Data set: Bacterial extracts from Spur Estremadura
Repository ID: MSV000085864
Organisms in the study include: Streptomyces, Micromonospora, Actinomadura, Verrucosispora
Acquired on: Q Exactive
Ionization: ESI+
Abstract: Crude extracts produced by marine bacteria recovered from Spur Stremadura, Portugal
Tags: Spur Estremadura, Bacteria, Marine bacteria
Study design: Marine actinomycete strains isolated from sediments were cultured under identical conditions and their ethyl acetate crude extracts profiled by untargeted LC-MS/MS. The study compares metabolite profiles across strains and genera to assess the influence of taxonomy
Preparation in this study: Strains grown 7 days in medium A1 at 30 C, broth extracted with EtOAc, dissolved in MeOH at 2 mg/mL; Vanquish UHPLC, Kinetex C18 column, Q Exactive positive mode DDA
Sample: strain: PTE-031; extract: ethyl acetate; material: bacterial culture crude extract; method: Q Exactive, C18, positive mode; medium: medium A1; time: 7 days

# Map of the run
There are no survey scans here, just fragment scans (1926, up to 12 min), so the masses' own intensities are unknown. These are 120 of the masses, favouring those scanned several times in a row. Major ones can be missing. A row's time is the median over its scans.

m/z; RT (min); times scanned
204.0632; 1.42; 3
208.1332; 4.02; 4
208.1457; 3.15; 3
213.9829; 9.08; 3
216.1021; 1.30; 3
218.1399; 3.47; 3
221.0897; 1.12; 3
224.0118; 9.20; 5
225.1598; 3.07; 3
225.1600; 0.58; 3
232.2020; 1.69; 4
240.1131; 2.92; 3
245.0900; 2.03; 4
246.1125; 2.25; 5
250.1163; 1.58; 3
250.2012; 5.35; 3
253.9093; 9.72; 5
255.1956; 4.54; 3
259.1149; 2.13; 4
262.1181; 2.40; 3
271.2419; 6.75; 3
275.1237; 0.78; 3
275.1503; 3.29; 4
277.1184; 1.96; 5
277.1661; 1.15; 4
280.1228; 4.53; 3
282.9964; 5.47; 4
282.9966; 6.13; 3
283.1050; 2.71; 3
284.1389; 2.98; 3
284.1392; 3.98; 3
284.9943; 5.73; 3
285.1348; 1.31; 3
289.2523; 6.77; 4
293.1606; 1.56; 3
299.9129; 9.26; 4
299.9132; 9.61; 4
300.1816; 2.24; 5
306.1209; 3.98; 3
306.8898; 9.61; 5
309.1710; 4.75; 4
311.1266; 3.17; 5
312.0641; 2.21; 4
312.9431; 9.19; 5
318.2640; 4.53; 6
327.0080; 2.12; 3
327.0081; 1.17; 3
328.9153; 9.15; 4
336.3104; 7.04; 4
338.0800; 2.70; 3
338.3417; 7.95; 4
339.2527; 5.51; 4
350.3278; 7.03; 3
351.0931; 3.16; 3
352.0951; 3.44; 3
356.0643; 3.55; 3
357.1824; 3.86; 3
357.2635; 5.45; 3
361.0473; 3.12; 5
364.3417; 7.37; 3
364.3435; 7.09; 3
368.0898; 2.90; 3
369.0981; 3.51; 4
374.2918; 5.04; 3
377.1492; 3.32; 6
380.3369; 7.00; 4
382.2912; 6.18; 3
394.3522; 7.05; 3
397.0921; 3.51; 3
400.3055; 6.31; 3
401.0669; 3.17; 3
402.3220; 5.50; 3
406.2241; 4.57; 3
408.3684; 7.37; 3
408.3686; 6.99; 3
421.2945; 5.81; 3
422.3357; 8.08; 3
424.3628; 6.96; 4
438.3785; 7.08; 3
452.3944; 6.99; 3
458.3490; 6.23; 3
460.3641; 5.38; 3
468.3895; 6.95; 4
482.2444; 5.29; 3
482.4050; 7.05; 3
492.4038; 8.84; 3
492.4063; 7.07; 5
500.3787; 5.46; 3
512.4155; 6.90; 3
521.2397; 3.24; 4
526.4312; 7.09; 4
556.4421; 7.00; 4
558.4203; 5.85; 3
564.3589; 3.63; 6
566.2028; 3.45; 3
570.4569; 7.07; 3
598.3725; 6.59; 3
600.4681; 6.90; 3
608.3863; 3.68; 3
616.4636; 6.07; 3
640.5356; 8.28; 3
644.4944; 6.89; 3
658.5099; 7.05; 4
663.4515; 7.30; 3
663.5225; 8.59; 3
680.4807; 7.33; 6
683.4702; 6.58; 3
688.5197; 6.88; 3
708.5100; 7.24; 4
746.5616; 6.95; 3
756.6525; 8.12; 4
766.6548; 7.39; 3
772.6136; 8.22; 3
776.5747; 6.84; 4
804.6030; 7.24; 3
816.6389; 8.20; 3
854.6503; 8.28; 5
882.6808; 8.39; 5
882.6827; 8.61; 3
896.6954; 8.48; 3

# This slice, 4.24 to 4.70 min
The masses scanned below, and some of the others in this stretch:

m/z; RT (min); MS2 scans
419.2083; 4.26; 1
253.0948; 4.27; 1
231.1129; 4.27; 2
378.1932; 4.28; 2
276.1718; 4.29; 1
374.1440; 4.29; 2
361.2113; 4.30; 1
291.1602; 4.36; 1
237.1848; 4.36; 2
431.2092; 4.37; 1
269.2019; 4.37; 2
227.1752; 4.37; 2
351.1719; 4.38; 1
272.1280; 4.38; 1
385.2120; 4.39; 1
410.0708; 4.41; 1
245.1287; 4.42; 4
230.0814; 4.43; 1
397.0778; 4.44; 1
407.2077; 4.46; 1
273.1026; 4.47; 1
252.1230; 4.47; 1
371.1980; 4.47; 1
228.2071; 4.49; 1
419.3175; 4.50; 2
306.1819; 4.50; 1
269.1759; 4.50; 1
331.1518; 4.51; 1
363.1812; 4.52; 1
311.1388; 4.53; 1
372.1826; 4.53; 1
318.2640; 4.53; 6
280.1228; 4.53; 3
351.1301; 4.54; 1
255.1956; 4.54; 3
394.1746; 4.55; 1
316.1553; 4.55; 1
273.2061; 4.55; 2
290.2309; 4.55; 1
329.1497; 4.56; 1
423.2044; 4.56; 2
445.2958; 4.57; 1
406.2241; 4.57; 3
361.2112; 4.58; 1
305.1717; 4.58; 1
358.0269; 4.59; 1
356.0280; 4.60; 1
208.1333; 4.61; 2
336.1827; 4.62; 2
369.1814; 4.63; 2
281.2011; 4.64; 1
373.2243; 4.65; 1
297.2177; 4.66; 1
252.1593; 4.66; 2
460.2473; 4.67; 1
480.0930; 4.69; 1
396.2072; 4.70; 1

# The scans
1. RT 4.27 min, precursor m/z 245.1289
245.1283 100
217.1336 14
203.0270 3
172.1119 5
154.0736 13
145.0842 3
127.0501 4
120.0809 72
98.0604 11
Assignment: Composition C14H17N2O2+; not identified further. Likely class: Carboxylic acids and derivatives.
Peak formulas, by exact mass: m/z 245.1283 C14H17N2O2+ precursor | m/z 217.1336 C13H17N2O+ | m/z 172.1119 C12H14N+ | m/z 154.0736 C7H10N2O2+• | m/z 127.0501 C5H7N2O2+ | m/z 120.0809 C8H10N+ | m/z 98.0604 C5H8NO+

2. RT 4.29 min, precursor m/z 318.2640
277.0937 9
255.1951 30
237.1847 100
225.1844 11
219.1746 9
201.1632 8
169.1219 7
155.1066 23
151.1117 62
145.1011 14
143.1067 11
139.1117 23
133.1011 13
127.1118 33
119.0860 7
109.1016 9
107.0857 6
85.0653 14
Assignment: Likely formula C17H32O4 ([M+NH4]+, ion C17H36NO4+).
Peak formulas, by exact mass: m/z 255.1951 C15H27O3+ | m/z 237.1847 C15H25O2+ | m/z 225.1844 C14H25O2+ | m/z 219.1746 C15H23O+ | m/z 201.1632 C15H21+ | m/z 169.1219 C10H17O2+ | m/z 155.1066 C9H15O2+ | m/z 151.1117 C10H15O+ | m/z 145.1011 C11H13+ | m/z 143.1067 C8H15O2+ | m/z 139.1117 C9H15O+ | m/z 133.1011 C10H13+ | m/z 127.1118 C8H15O+ | m/z 119.0860 C9H11+ | m/z 109.1016 C8H13+ | m/z 107.0857 C8H11+ | m/z 85.0653 C5H9O+

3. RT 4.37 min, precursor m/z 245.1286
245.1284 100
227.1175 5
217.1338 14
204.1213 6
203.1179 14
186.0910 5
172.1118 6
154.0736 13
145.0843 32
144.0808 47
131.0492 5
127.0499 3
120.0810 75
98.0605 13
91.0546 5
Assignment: [M+H]+ of C14H16N2O2; probably cyclo(L-Phe-D-Pro), O=C1NC(Cc2ccccc2)C(=O)N2CCCC12 or a near isomer. Likely class: Carboxylic acids and derivatives.
Peak formulas, by exact mass: m/z 245.1284 C14H17N2O2+ precursor | m/z 227.1175 C14H15N2O+ | m/z 217.1338 C13H17N2O+ | m/z 203.1179 C12H15N2O+ | m/z 186.0910 C12H12NO+ | m/z 172.1118 C12H14N+ | m/z 154.0736 C7H10N2O2+• | m/z 144.0808 C10H10N+ | m/z 131.0492 C9H7O+ | m/z 127.0499 C5H7N2O2+ | m/z 120.0810 C8H10N+ | m/z 98.0605 C5H8NO+ | m/z 91.0546 C7H7+

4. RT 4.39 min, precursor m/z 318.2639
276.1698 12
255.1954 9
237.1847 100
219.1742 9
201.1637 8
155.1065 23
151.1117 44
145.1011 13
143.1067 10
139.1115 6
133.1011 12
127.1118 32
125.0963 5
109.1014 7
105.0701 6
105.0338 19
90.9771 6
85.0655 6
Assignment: Likely formula C17H32O4 ([M+NH4]+, ion C17H36NO4+).
Peak formulas, by exact mass: m/z 255.1954 C15H27O3+ | m/z 237.1847 C15H25O2+ | m/z 219.1742 C15H23O+ | m/z 201.1637 C15H21+ | m/z 155.1065 C9H15O2+ | m/z 151.1117 C10H15O+ | m/z 145.1011 C11H13+ | m/z 143.1067 C8H15O2+ | m/z 139.1115 C9H15O+ | m/z 133.1011 C10H13+ | m/z 127.1118 C8H15O+ | m/z 125.0963 C8H13O+ | m/z 109.1014 C8H13+ | m/z 105.0701 C8H9+ | m/z 105.0338 C7H5O+ | m/z 85.0655 C5H9O+

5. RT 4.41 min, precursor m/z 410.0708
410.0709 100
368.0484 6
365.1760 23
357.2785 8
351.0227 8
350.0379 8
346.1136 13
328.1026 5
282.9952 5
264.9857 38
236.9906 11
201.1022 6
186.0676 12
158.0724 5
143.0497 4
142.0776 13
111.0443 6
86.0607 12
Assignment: Low-mass fragments fit 86.0607 C4H8NO+.

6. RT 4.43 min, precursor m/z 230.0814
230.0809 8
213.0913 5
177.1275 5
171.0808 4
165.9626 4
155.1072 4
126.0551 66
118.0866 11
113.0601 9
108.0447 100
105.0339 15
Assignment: Likely formula C13H11NO3 ([M+H]+, ion C13H12NO3+).
Peak formulas, by exact mass: m/z 230.0809 C13H12NO3+ precursor | m/z 171.0808 C12H11O+ | m/z 126.0551 C6H8NO2+ | m/z 108.0447 C6H6NO+ | m/z 105.0339 C7H5O+

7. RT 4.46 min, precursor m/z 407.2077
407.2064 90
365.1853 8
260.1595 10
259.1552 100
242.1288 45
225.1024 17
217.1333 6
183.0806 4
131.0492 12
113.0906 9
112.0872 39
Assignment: Likely formula C23H26N4O3 ([M+H]+, ion C23H27N4O3+).
Peak formulas, by exact mass: m/z 407.2064 C23H27N4O3+ precursor | m/z 365.1853 C22H25N2O3+ | m/z 259.1552 C14H19N4O+ | m/z 242.1288 C14H16N3O+ | m/z 225.1024 C14H13N2O+ | m/z 217.1333 C13H17N2O+ | m/z 183.0806 C13H11O+ | m/z 131.0492 C9H7O+ | m/z 112.0872 C5H10N3+

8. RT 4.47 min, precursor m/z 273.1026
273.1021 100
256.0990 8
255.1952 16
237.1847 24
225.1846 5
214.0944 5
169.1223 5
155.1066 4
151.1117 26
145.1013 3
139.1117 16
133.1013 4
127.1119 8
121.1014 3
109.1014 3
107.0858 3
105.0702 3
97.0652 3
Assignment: Low-mass fragments fit 145.1013 C11H13+, 133.1013 C10H13+, 121.1014 C9H13+, 109.1014 C8H13+, 107.0858 C8H11+, 105.0702 C8H9+.

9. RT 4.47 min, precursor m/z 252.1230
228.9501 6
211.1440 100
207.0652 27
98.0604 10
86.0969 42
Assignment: Losses from the precursor: C2H7N to 207.0652. Low-mass fragments fit 98.0604 C5H8NO+, 86.0969 C5H12N+.

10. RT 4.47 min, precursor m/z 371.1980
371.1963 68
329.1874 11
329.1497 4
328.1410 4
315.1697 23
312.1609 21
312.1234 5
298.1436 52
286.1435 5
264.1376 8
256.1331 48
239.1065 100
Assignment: Losses from the precursor: C2H2O to 329.1874. Formula candidates: C21H27N2O4+ 0.21.

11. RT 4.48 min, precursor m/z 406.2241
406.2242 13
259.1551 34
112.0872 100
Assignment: Tentative composition C23H28N5O2+.
Peak formulas, by exact mass: m/z 406.2242 C23H28N5O2+ precursor | m/z 259.1551 C14H19N4O+ | m/z 112.0872 C5H10N3+

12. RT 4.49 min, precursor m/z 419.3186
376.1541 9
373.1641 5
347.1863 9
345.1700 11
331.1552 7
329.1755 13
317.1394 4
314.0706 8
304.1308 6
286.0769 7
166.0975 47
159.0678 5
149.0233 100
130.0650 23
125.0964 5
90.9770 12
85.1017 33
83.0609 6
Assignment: Composition C26H43O4+; not identified further. This scan alone may not settle the call.
Peak formulas, by exact mass: m/z 149.0233 C8H5O3+ | m/z 125.0964 C8H13O+ | m/z 85.1017 C6H13+

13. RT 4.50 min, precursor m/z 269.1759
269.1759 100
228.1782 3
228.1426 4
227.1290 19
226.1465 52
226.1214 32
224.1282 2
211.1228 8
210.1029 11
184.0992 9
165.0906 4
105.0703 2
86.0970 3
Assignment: Losses from the precursor: C3H6 to 227.1290, C3H9N to 210.1029. Formula candidates: C16H21N4+ 0.70. Top candidate: [M+H]+ of C16H20N4. Assuming C16H21N4+: fragment formulas: 227.1290 C13H15N4+, 211.1228 C14H15N2+, 210.1029 C13H12N3+, 105.0703 C8H9+, 86.0970 C5H12N+.

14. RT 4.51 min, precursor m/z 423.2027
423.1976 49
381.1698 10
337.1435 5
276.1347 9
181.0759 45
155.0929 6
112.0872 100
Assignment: Formula candidates: C23H27N4O4+ 0.62. Top candidate: [M+H]+ of C23H26N4O4. Assuming C23H27N4O4+: fragment formulas: 276.1347 C14H18N3O3+, 181.0759 C12H9N2+, 155.0929 C6H11N4O+, 112.0872 C5H10N3+.

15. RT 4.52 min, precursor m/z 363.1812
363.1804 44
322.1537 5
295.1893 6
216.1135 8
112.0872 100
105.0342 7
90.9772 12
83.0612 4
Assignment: Formula candidates: C21H23N4O2+ 0.40.

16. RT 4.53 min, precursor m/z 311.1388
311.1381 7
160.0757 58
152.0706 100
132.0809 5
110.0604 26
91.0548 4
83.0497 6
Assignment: Likely formula C18H18N2O3 ([M+H]+, ion C18H19N2O3+).
Peak formulas, by exact mass: m/z 311.1381 C18H19N2O3+ precursor | m/z 160.0757 C10H10NO+ | m/z 152.0706 C8H10NO2+ | m/z 132.0809 C9H10N+ | m/z 110.0604 C6H8NO+ | m/z 91.0548 C7H7+ | m/z 83.0497 C5H7O+

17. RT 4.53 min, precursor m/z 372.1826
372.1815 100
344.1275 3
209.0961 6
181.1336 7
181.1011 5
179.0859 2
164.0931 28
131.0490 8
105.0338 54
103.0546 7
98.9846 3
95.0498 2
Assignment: Tentative composition C21H26NO5+. This ion alone may not settle the call.
Peak formulas, by exact mass: m/z 372.1815 C21H26NO5+ precursor | m/z 209.0961 C15H13O+ | m/z 181.1011 C14H13+ | m/z 179.0859 C14H11+ | m/z 131.0490 C9H7O+ | m/z 105.0338 C7H5O+ | m/z 103.0546 C8H7+ | m/z 95.0498 C6H7O+

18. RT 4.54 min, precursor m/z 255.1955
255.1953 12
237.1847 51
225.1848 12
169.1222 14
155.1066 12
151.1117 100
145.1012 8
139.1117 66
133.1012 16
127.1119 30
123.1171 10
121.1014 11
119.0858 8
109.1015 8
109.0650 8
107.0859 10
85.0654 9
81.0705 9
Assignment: Composition C15H27O3+; not identified further.
Peak formulas, by exact mass: m/z 255.1953 C15H27O3+ precursor | m/z 237.1847 C15H25O2+ | m/z 225.1848 C14H25O2+ | m/z 169.1222 C10H17O2+ | m/z 155.1066 C9H15O2+ | m/z 151.1117 C10H15O+ | m/z 139.1117 C9H15O+ | m/z 133.1012 C10H13+ | m/z 127.1119 C8H15O+ | m/z 123.1171 C9H15+ | m/z 121.1014 C9H13+ | m/z 119.0858 C9H11+ | m/z 109.1015 C8H13+ | m/z 109.0650 C7H9O+ | m/z 107.0859 C8H11+ | m/z 85.0654 C5H9O+ | m/z 81.0705 C6H9+

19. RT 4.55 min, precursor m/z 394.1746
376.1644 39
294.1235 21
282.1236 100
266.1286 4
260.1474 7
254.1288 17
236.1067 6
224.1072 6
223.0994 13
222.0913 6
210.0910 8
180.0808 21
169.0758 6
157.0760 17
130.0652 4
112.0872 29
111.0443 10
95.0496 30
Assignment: Likely formula C22H23N3O4 ([M+H]+, ion C22H24N3O4+).
Peak formulas, by exact mass: m/z 376.1644 C22H22N3O3+ | m/z 294.1235 C17H16N3O2+ | m/z 282.1236 C16H16N3O2+ | m/z 266.1286 C16H16N3O+ | m/z 254.1288 C15H16N3O+ | m/z 236.1067 C16H14NO+ | m/z 224.1072 C15H14NO+ | m/z 223.0994 C15H13NO+• | m/z 222.0913 C15H12NO+ | m/z 210.0910 C14H12NO+ | m/z 180.0808 C13H10N+ | m/z 169.0758 C11H9N2+ | m/z 157.0760 C10H9N2+ | m/z 130.0652 C9H8N+ | m/z 112.0872 C5H10N3+ | m/z 111.0443 C6H7O2+ | m/z 95.0496 C6H7O+

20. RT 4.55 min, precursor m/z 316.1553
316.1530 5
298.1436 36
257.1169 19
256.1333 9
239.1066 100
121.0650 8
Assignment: Composition C18H22NO4+; not identified further.
Peak formulas, by exact mass: m/z 316.1530 C18H22NO4+ precursor | m/z 298.1436 C18H20NO3+ | m/z 257.1169 C16H17O3+ | m/z 256.1333 C16H18NO2+ | m/z 239.1066 C16H15O2+ | m/z 121.0650 C8H9O+

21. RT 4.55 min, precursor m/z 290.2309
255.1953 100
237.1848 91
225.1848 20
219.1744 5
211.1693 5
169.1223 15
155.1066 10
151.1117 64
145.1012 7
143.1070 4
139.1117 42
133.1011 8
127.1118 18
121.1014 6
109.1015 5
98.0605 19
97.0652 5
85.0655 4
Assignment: Likely formula C15H28O4 ([M+NH4]+, ion C15H32NO4+).
Peak formulas, by exact mass: m/z 255.1953 C15H27O3+ | m/z 237.1848 C15H25O2+ | m/z 225.1848 C14H25O2+ | m/z 219.1744 C15H23O+ | m/z 211.1693 C13H23O2+ | m/z 155.1066 C9H15O2+ | m/z 151.1117 C10H15O+ | m/z 145.1012 C11H13+ | m/z 143.1070 C8H15O2+ | m/z 139.1117 C9H15O+ | m/z 133.1011 C10H13+ | m/z 127.1118 C8H15O+ | m/z 121.1014 C9H13+ | m/z 109.1015 C8H13+ | m/z 97.0652 C6H9O+ | m/z 85.0655 C5H9O+

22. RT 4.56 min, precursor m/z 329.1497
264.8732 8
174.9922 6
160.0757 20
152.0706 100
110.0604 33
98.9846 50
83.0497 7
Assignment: Likely formula C18H20N2O4 ([M+H]+, ion C18H21N2O4+).
Peak formulas, by exact mass: m/z 160.0757 C10H10NO+ | m/z 152.0706 C8H10NO2+ | m/z 110.0604 C6H8NO+ | m/z 83.0497 C5H7O+
Possible structures for C18H20N2O4 [M+H]+ (probability): N-[4-[2-(4-acetamidophenoxy)ethoxy]phenyl]acetamide, CC(=O)Nc1ccc(OCCOc2ccc(NC(C)=O)cc2)cc1 0.11 | not listed 0.89

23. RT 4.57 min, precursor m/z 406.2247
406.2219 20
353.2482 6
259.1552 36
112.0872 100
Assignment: Tentative composition C23H28N5O2+.
Peak formulas, by exact mass: m/z 406.2219 C23H28N5O2+ precursor | m/z 259.1552 C14H19N4O+ | m/z 112.0872 C5H10N3+

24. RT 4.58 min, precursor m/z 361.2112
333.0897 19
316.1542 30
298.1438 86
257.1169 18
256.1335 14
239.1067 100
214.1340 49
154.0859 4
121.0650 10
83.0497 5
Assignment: Losses from the precursor: C2H7N to 316.1542. Formula candidates: C20H29N2O4+ 0.09.

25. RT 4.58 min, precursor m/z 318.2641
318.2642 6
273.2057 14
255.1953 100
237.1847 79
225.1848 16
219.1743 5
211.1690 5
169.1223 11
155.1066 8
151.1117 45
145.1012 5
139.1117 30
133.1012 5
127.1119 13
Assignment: Likely formula C17H32O4 ([M+NH4]+, ion C17H36NO4+).
Peak formulas, by exact mass: m/z 318.2642 C17H36NO4+ precursor | m/z 273.2057 C15H29O4+ | m/z 255.1953 C15H27O3+ | m/z 237.1847 C15H25O2+ | m/z 225.1848 C14H25O2+ | m/z 219.1743 C15H23O+ | m/z 169.1223 C10H17O2+ | m/z 155.1066 C9H15O2+ | m/z 151.1117 C10H15O+ | m/z 145.1012 C11H13+ | m/z 139.1117 C9H15O+ | m/z 133.1012 C10H13+ | m/z 127.1119 C8H15O+

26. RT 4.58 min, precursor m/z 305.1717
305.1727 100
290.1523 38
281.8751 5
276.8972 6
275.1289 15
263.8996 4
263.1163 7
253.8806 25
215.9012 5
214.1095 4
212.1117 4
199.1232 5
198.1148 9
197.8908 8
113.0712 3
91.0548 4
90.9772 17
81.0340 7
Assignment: Low-mass fragments fit 113.0712 C5H9N2O+, 91.0548 C7H7+, 81.0340 C5H5O+.

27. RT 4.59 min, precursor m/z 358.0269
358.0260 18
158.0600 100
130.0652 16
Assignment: Low-mass fragments fit 130.0652 C9H8N+.

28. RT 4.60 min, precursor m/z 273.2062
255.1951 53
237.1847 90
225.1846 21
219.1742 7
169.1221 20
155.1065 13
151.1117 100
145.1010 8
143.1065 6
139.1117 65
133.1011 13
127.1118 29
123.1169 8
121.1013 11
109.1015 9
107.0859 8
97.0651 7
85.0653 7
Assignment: Comes out with scan 21, and the two masses fit one molecule, C15H28O4, as [M+NH4]+ there and [M+H]+ here. That would make the ion C15H29O4+.
Peak formulas, by exact mass: m/z 255.1951 C15H27O3+ | m/z 237.1847 C15H25O2+ | m/z 225.1846 C14H25O2+ | m/z 219.1742 C15H23O+ | m/z 169.1221 C10H17O2+ | m/z 155.1065 C9H15O2+ | m/z 145.1010 C11H13+ | m/z 143.1065 C8H15O2+ | m/z 139.1117 C9H15O+ | m/z 133.1011 C10H13+ | m/z 127.1118 C8H15O+ | m/z 123.1169 C9H15+ | m/z 121.1013 C9H13+ | m/z 109.1015 C8H13+ | m/z 107.0859 C8H11+ | m/z 97.0651 C6H9O+ | m/z 85.0653 C5H9O+

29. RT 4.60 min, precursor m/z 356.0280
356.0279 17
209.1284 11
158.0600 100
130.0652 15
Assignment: Low-mass fragments fit 130.0652 C9H8N+. Formula candidates: C18H15BrNO2+ 0.25; C16H16Cl2NO2S+ 0.10.

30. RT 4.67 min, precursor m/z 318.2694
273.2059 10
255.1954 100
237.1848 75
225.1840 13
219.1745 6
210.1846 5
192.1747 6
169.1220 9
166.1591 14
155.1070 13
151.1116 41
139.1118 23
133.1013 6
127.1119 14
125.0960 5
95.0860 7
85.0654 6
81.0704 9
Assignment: Low-mass fragments fit 95.0860 C7H11+, 85.0654 C5H9O+, 81.0704 C6H9+.

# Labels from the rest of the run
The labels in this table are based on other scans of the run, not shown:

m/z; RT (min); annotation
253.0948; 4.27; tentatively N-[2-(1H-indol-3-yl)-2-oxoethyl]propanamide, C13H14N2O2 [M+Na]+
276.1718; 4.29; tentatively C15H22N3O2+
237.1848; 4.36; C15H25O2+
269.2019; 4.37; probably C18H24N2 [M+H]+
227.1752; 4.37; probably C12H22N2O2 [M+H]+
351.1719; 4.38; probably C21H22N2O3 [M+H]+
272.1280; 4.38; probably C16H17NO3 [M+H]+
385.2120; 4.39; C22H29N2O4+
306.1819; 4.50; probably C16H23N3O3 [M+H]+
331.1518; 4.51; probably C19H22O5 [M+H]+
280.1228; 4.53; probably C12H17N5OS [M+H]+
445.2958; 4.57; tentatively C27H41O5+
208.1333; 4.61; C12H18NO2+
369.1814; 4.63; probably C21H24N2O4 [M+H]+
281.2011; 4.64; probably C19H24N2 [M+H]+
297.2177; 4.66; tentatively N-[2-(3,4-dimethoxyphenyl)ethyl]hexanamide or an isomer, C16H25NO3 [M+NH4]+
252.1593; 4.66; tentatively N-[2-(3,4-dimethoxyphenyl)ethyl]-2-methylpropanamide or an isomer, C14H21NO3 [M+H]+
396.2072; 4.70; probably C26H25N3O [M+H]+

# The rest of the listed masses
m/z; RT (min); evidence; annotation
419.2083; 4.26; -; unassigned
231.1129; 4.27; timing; probably [M+H]+ of the molecule that gives 253.0948 (tentatively N-[2-(1H-indol-3-yl)-2-oxoethyl]propanamide)
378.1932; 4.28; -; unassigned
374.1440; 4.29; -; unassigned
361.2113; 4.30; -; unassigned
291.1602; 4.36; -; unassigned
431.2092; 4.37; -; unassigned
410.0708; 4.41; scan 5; unassigned
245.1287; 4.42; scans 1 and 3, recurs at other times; likely cyclo(L-Phe-D-Pro) or an isomer, C14H16N2O2 [M+H]+ (perhaps background, or a peak's tail)
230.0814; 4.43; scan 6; probably C13H11NO3 [M+H]+
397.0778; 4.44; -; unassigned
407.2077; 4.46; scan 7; probably C23H26N4O3 [M+H]+
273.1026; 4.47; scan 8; unassigned
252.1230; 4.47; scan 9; unassigned
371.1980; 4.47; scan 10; unassigned
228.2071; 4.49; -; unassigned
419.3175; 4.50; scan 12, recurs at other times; probably C26H43O4+ (perhaps background, or a peak's tail)
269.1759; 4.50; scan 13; unassigned
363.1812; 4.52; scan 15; unassigned
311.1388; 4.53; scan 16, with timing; probably [M+H-H2O]+ of the molecule that gives 329.1497 (C18H20N2O4)
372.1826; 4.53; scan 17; tentatively C21H26NO5+
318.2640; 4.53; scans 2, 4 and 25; probably C17H32O4 [M+NH4]+
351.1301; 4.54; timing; probably [M+Na]+ of the molecule that gives 329.1497 (C18H20N2O4)
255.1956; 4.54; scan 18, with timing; probably [M+H-H2O]+ of the molecule that gives 273.2061 (C15H28O4)
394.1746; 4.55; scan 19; probably C22H23N3O4 [M+H]+
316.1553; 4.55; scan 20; C18H22NO4+
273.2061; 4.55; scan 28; probably C15H28O4 [M+H]+
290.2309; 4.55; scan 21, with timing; probably [M+NH4]+ of the molecule that gives 273.2061 (C15H28O4)
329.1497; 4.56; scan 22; probably C18H20N2O4 [M+H]+
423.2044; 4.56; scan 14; unassigned
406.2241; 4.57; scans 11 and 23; tentatively C23H28N5O2+
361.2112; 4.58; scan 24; unassigned
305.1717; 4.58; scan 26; unassigned
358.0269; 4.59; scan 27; unassigned
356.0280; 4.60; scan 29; unassigned
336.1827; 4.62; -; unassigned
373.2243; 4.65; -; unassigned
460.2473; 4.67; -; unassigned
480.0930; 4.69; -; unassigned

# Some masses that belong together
- At 4.27 min, 2 masses probably come from one molecule, tentatively N-[2-(1H-indol-3-yl)-2-oxoethyl]propanamide (C13H14N2O2): 253.0948 [M+Na]+ and 231.1129 [M+H]+.
- At 4.55 min, 3 masses probably come from one molecule, C15H28O4: 273.2061 [M+H]+, 290.2309 [M+NH4]+ and 255.1956 [M+H-H2O]+.
- At 4.56 min, 3 masses probably come from one molecule, C18H20N2O4: 329.1497 [M+H]+, 351.1301 [M+Na]+ and 311.1388 [M+H-H2O]+.